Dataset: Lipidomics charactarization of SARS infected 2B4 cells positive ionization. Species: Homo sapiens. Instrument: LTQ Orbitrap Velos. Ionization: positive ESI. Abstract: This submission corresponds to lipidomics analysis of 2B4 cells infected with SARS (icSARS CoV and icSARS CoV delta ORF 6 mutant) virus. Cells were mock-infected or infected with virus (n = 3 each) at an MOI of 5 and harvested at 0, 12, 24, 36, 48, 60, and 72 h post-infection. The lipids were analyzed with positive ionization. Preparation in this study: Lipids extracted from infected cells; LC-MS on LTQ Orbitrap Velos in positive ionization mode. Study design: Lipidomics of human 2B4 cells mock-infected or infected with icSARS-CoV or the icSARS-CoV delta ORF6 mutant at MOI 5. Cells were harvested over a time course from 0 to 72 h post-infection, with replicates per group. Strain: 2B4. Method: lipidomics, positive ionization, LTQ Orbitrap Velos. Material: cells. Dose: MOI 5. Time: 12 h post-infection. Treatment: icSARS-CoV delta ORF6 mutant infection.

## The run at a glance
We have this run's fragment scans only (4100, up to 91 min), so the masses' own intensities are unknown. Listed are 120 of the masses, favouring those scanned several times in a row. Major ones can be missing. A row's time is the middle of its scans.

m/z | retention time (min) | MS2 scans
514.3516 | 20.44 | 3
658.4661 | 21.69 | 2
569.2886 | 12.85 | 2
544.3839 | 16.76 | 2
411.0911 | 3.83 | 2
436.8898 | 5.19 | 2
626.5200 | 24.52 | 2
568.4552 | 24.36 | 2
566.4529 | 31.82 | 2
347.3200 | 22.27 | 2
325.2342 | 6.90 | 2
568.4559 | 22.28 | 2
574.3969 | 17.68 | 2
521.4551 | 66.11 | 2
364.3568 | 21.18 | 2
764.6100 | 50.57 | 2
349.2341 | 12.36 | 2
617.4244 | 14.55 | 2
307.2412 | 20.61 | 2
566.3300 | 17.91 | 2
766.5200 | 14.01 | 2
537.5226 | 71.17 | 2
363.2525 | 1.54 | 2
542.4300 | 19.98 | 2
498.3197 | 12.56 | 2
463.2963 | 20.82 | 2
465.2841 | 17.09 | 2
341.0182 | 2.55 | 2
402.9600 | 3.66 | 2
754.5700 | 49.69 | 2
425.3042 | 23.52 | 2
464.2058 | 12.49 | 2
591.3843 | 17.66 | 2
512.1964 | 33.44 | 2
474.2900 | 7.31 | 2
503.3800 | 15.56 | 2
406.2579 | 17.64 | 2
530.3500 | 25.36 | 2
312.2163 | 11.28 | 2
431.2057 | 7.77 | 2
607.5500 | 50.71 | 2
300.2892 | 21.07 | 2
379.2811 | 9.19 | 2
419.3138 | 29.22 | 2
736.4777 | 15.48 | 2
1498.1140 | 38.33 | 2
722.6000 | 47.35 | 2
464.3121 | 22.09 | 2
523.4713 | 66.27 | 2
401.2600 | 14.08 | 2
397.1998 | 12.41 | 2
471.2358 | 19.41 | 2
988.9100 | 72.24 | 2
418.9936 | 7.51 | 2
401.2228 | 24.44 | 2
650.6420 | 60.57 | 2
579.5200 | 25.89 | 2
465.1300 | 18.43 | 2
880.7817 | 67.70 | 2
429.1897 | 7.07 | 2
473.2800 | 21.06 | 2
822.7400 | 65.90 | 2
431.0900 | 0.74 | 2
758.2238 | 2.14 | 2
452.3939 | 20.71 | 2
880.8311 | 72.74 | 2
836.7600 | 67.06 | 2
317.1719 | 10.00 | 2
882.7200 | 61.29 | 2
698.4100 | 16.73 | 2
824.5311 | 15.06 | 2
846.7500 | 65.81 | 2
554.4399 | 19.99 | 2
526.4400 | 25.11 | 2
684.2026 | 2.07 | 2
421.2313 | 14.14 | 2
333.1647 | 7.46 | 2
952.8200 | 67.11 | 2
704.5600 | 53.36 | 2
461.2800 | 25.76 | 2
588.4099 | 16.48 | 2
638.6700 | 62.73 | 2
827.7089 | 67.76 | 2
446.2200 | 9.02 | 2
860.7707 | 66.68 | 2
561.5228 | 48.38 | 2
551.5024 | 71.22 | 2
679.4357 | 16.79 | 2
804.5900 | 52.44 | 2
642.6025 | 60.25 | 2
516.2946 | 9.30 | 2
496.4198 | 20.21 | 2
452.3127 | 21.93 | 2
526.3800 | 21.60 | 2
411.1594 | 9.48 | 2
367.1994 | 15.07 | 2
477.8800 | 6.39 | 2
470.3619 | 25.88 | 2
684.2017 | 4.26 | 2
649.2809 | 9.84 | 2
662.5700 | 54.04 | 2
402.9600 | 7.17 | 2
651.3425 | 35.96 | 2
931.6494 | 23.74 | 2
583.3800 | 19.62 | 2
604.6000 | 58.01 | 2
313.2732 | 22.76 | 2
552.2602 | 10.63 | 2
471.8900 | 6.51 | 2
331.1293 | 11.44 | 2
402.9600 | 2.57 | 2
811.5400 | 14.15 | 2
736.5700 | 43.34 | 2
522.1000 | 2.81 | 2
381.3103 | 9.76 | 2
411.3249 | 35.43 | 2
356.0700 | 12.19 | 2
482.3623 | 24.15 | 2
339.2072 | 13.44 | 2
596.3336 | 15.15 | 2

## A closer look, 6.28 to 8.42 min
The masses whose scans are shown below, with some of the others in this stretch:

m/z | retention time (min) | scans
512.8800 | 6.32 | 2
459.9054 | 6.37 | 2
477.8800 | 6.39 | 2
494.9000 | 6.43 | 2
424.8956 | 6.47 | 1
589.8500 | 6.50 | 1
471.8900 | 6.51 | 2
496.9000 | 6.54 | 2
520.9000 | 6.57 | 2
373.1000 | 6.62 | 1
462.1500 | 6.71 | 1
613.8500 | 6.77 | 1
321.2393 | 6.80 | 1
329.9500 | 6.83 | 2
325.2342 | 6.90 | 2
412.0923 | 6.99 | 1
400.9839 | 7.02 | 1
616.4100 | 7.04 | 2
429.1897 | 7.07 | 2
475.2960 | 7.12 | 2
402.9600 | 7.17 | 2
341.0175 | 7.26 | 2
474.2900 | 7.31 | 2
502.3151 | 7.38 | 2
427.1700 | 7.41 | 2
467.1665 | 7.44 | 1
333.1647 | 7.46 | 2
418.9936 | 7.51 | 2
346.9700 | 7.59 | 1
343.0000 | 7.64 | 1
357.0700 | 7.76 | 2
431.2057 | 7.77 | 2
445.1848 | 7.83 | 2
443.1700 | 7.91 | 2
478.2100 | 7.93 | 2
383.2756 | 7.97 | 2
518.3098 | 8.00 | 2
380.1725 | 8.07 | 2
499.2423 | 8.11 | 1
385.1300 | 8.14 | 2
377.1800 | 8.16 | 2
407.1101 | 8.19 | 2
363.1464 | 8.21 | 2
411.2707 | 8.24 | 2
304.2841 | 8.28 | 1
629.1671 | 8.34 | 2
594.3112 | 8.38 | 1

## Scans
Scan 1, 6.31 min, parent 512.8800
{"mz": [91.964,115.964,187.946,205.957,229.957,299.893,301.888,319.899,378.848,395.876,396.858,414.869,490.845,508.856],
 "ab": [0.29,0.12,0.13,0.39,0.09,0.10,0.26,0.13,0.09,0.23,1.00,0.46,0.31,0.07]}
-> Reads as inorganic or metal-containing ion. Estimated probability 0.80.

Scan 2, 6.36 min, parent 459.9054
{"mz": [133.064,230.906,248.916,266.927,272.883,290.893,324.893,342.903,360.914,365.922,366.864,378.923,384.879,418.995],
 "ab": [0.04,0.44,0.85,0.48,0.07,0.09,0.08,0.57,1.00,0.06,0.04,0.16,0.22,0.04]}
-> Reads as inorganic or metal-containing ion. Estimated probability 0.80.

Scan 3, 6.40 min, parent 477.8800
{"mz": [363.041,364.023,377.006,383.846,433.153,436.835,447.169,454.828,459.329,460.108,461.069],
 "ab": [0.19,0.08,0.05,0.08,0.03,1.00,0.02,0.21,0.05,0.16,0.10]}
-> Reads as inorganic or metal-containing ion. This scan alone may not settle the call. Estimated probability 0.78.

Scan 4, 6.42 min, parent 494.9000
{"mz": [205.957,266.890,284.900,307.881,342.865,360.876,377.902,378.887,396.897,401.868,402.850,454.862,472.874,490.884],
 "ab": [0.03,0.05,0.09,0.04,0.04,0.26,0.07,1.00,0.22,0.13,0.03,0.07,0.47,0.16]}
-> Reads as inorganic or metal-containing ion. Estimated probability 0.80.

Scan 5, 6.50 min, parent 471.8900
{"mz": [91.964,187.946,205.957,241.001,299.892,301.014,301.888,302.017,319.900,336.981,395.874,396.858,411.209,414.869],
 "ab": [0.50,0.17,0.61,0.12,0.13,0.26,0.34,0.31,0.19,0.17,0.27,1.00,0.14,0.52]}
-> Reads as inorganic or metal-containing ion. Estimated probability 0.80.

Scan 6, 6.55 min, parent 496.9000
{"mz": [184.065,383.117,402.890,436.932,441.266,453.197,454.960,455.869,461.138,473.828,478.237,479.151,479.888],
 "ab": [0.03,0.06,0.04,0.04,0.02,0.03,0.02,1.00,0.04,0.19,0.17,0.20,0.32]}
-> Reads as inorganic or metal-containing ion. This scan alone may not settle the call. Estimated probability 0.78.

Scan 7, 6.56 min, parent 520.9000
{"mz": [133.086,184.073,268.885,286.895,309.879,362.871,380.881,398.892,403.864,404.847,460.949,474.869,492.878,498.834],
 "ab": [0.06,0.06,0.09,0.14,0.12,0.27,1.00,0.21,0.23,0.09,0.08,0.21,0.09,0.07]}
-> Reads as inorganic or metal-containing ion. Estimated probability 0.80.

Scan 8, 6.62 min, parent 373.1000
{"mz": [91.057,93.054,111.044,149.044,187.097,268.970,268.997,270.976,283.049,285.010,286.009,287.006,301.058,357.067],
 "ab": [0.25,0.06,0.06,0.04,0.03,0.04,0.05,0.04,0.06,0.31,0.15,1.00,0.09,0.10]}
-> Low-mass fragments fit 111.044 C6H7O2+, 93.054 C3H9O3+. No formula scored well. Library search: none.

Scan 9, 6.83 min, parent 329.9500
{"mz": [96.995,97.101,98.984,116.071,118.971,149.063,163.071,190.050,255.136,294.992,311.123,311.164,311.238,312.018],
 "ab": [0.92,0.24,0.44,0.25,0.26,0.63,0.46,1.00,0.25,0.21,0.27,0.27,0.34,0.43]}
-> Low-mass fragments fit 116.071 C5H10NO2+, 97.101 C7H13+. No formula scored well. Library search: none.

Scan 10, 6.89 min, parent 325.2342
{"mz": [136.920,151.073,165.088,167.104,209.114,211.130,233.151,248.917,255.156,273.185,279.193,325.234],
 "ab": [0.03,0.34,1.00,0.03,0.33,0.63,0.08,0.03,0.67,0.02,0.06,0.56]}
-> Tentative formulas, best first: C17H34NaO4+ 0.08. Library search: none.

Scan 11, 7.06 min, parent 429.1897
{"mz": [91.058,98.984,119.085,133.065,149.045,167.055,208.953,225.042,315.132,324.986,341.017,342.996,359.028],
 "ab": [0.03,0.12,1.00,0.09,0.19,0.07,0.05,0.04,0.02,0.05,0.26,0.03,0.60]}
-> Reads as metal adduct ion. Estimated probability 0.97.

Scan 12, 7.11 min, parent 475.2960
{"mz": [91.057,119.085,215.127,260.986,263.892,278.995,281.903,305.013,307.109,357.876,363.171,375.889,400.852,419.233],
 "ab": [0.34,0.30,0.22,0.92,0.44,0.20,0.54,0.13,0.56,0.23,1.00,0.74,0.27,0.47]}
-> C28H44O4P+; most likely C28H43O4P as [M+H]+. No structure assigned. Some main peaks are unassigned, so the spectrum may be mixed.

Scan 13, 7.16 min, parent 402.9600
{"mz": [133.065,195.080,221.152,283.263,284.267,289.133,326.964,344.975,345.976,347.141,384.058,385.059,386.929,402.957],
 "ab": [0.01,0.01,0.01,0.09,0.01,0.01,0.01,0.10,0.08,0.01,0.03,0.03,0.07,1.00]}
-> Reads as inorganic or metal-containing ion. This scan alone may not settle the call. Estimated probability 0.62.

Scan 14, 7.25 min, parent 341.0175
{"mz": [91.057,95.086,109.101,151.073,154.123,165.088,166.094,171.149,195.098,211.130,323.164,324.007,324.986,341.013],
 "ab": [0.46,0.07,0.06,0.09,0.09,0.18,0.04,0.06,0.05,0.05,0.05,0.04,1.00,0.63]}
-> Low-mass fragments fit 109.101 C8H13+, 95.086 C7H11+. No formula scored well. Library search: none.

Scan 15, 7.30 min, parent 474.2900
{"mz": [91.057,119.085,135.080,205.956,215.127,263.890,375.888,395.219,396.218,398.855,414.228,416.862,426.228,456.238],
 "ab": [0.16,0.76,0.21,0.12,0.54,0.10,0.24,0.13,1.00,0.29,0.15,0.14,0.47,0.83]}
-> Low-mass fragments fit 135.080 C9H11O+, 119.085 C9H11+. No formula scored well. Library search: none.

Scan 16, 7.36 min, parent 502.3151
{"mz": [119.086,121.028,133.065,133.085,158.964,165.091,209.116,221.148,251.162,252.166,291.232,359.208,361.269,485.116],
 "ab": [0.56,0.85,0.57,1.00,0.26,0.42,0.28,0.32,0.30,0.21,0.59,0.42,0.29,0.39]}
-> Ion formula probably C29H44NO6+. Estimated probability 0.55.
Peak assignments:
  m/z 119.086 C9H11+
  m/z 121.028 C7H5O2+
  m/z 133.065 C9H9O+
  m/z 165.091 C10H13O2+
  m/z 209.116 C12H17O3+
  m/z 291.232 C19H31O2+
  m/z 359.208 C21H29NO4+•

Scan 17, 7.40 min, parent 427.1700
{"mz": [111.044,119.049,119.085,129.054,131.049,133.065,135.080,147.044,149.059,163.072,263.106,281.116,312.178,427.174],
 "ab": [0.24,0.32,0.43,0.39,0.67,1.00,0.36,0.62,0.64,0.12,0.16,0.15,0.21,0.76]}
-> Ion formula probably C22H28NaO7+. This scan alone may not settle the call. Estimated probability 0.59.
Peak assignments:
  m/z 111.044 C6H7O2+
  m/z 119.049 C8H7O+
  m/z 119.085 C9H11+
  m/z 129.054 C6H9O3+
  m/z 131.049 C9H7O+
  m/z 133.065 C9H9O+
  m/z 135.080 C9H11O+
  m/z 147.044 C9H7O2+
  m/z 149.059 C9H9O2+
  m/z 163.072 C8H12NaO2+
  m/z 281.116 C18H17O3+
  m/z 427.174 precursor

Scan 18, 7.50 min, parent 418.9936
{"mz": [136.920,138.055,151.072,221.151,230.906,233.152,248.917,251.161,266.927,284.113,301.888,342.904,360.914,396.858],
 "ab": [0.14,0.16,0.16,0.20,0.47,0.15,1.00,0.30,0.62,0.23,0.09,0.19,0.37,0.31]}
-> Reads as inorganic or metal-containing ion. Estimated probability 0.80.

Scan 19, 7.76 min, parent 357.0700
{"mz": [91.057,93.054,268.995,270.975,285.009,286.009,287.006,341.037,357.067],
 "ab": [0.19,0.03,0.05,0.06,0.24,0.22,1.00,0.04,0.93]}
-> Tentative formulas, best first: C18H14FN2O3S+ 0.12. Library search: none.

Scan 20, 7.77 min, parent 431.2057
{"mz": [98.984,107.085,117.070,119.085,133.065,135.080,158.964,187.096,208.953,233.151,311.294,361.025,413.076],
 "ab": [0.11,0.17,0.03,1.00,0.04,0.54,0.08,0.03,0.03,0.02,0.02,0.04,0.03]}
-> The ion is C24H31O7+. Estimated probability 0.98.
Peak assignments:
  m/z 107.085 C8H11+
  m/z 119.085 C9H11+
  m/z 133.065 C9H9O+
  m/z 135.080 C9H11O+

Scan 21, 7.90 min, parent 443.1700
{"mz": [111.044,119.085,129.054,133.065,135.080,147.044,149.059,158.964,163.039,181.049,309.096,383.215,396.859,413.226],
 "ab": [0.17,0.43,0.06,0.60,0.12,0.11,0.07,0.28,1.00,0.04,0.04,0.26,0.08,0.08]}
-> Low-mass fragments fit 119.085 C9H11+, 111.044 C6H7O2+. No formula scored well. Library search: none.

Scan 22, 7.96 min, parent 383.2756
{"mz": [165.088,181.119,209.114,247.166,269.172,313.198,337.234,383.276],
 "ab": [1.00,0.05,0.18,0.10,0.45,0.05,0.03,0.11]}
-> Tentative formulas, best first: C20H40NaO5+ 0.12. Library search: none.

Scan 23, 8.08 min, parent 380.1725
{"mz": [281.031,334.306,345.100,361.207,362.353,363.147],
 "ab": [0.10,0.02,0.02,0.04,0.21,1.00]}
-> Ion formula probably C19H27ClN3O3+. Estimated probability 0.55.
Peak assignments:
  m/z 363.147 C19H24ClN2O3+

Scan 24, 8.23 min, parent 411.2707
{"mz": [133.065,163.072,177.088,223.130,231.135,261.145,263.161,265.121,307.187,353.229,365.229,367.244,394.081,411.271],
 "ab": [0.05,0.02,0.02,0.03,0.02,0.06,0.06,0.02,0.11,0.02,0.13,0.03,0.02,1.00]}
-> Neutral losses: C2H6O to 365.229. No formula scored well. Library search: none.

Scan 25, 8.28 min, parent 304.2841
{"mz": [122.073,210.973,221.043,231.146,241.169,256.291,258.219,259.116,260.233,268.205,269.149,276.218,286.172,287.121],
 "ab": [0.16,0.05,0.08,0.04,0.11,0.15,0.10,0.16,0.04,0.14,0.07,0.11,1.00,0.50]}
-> The ion is C17H38NO3+. This scan alone may not settle the call. Some main peaks are unassigned, so the spectrum may be mixed.

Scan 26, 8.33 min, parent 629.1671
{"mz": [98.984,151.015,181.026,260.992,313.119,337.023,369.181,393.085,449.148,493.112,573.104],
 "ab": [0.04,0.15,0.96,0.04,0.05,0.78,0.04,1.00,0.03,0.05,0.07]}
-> Tentative formulas, best first: C20H38O20P+ 0.68; C25H34NaO17+ 0.30. If right, neutral C20H37O20P, [M+H]+. Under C20H38O20P+: fragments: 573.104 C16H30O20P+, 493.112 C19H26O13P+, 393.085 C11H21O15+, 313.119 C15H22O5P+, 181.026 C5H10O5P+, 151.015 C4H8O4P+. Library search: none.

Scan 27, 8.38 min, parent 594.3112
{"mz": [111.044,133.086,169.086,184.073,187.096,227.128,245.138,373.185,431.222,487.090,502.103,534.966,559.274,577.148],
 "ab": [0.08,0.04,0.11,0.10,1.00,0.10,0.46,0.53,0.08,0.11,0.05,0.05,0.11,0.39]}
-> C27H48NO13+; most likely C27H44O13 as [M+NH4]+. No structure assigned. Estimated probability 0.98. Class: Carboxylic acids and derivatives.
Peak assignments:
  m/z 111.044 C6H7O2+
  m/z 169.086 C9H13O3+
  m/z 187.096 C9H15O4+
  m/z 227.128 C12H19O4+
  m/z 245.138 C12H21O5+
  m/z 373.185 C18H29O8+
  m/z 559.274 C27H43O12+

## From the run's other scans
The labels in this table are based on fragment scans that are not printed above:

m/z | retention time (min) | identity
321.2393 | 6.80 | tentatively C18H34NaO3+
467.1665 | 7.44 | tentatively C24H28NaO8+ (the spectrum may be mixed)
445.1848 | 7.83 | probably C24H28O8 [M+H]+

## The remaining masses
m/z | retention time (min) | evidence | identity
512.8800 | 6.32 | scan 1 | probably an inorganic or metal-containing ion
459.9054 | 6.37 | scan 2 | probably an inorganic or metal-containing ion
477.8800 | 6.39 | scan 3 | probably an inorganic or metal-containing ion
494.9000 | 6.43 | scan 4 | probably an inorganic or metal-containing ion
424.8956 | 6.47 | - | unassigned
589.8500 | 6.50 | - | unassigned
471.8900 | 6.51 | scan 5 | probably an inorganic or metal-containing ion
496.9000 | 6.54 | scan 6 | probably an inorganic or metal-containing ion
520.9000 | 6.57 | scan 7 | probably an inorganic or metal-containing ion
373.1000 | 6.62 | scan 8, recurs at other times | unassigned (perhaps background, or a peak's tail)
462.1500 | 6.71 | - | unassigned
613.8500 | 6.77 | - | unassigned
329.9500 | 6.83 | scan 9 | unassigned
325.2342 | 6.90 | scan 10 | unassigned
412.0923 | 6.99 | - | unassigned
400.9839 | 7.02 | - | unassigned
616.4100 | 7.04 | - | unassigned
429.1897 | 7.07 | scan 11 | probably a metal adduct ion
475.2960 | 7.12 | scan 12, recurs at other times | probably C28H43O4P [M+H]+ (the spectrum may be mixed) (perhaps background, or a peak's tail)
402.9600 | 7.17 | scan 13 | probably an inorganic or metal-containing ion
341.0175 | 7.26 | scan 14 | unassigned
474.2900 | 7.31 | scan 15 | unassigned
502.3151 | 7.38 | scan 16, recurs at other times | tentatively C29H44NO6+ (perhaps background, or a peak's tail)
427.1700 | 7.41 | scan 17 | tentatively C22H28NaO7+
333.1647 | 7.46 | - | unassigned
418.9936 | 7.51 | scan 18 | probably an inorganic or metal-containing ion
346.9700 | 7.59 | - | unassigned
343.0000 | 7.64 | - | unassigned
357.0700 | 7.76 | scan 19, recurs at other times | unassigned (perhaps background, or a peak's tail)
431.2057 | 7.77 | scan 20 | C24H31O7+
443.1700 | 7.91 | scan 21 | unassigned
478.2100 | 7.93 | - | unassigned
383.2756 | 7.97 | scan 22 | unassigned
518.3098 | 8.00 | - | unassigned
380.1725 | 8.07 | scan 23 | tentatively C19H27ClN3O3+
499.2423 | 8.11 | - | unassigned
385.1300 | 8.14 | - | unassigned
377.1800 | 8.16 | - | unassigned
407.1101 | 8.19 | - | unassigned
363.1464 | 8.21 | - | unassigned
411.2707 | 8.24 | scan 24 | unassigned
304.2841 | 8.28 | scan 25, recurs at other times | probably C17H38NO3+ (the spectrum may be mixed) (perhaps background, or a peak's tail)
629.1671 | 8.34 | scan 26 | unassigned
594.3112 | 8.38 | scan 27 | probably C27H44O13 [M+NH4]+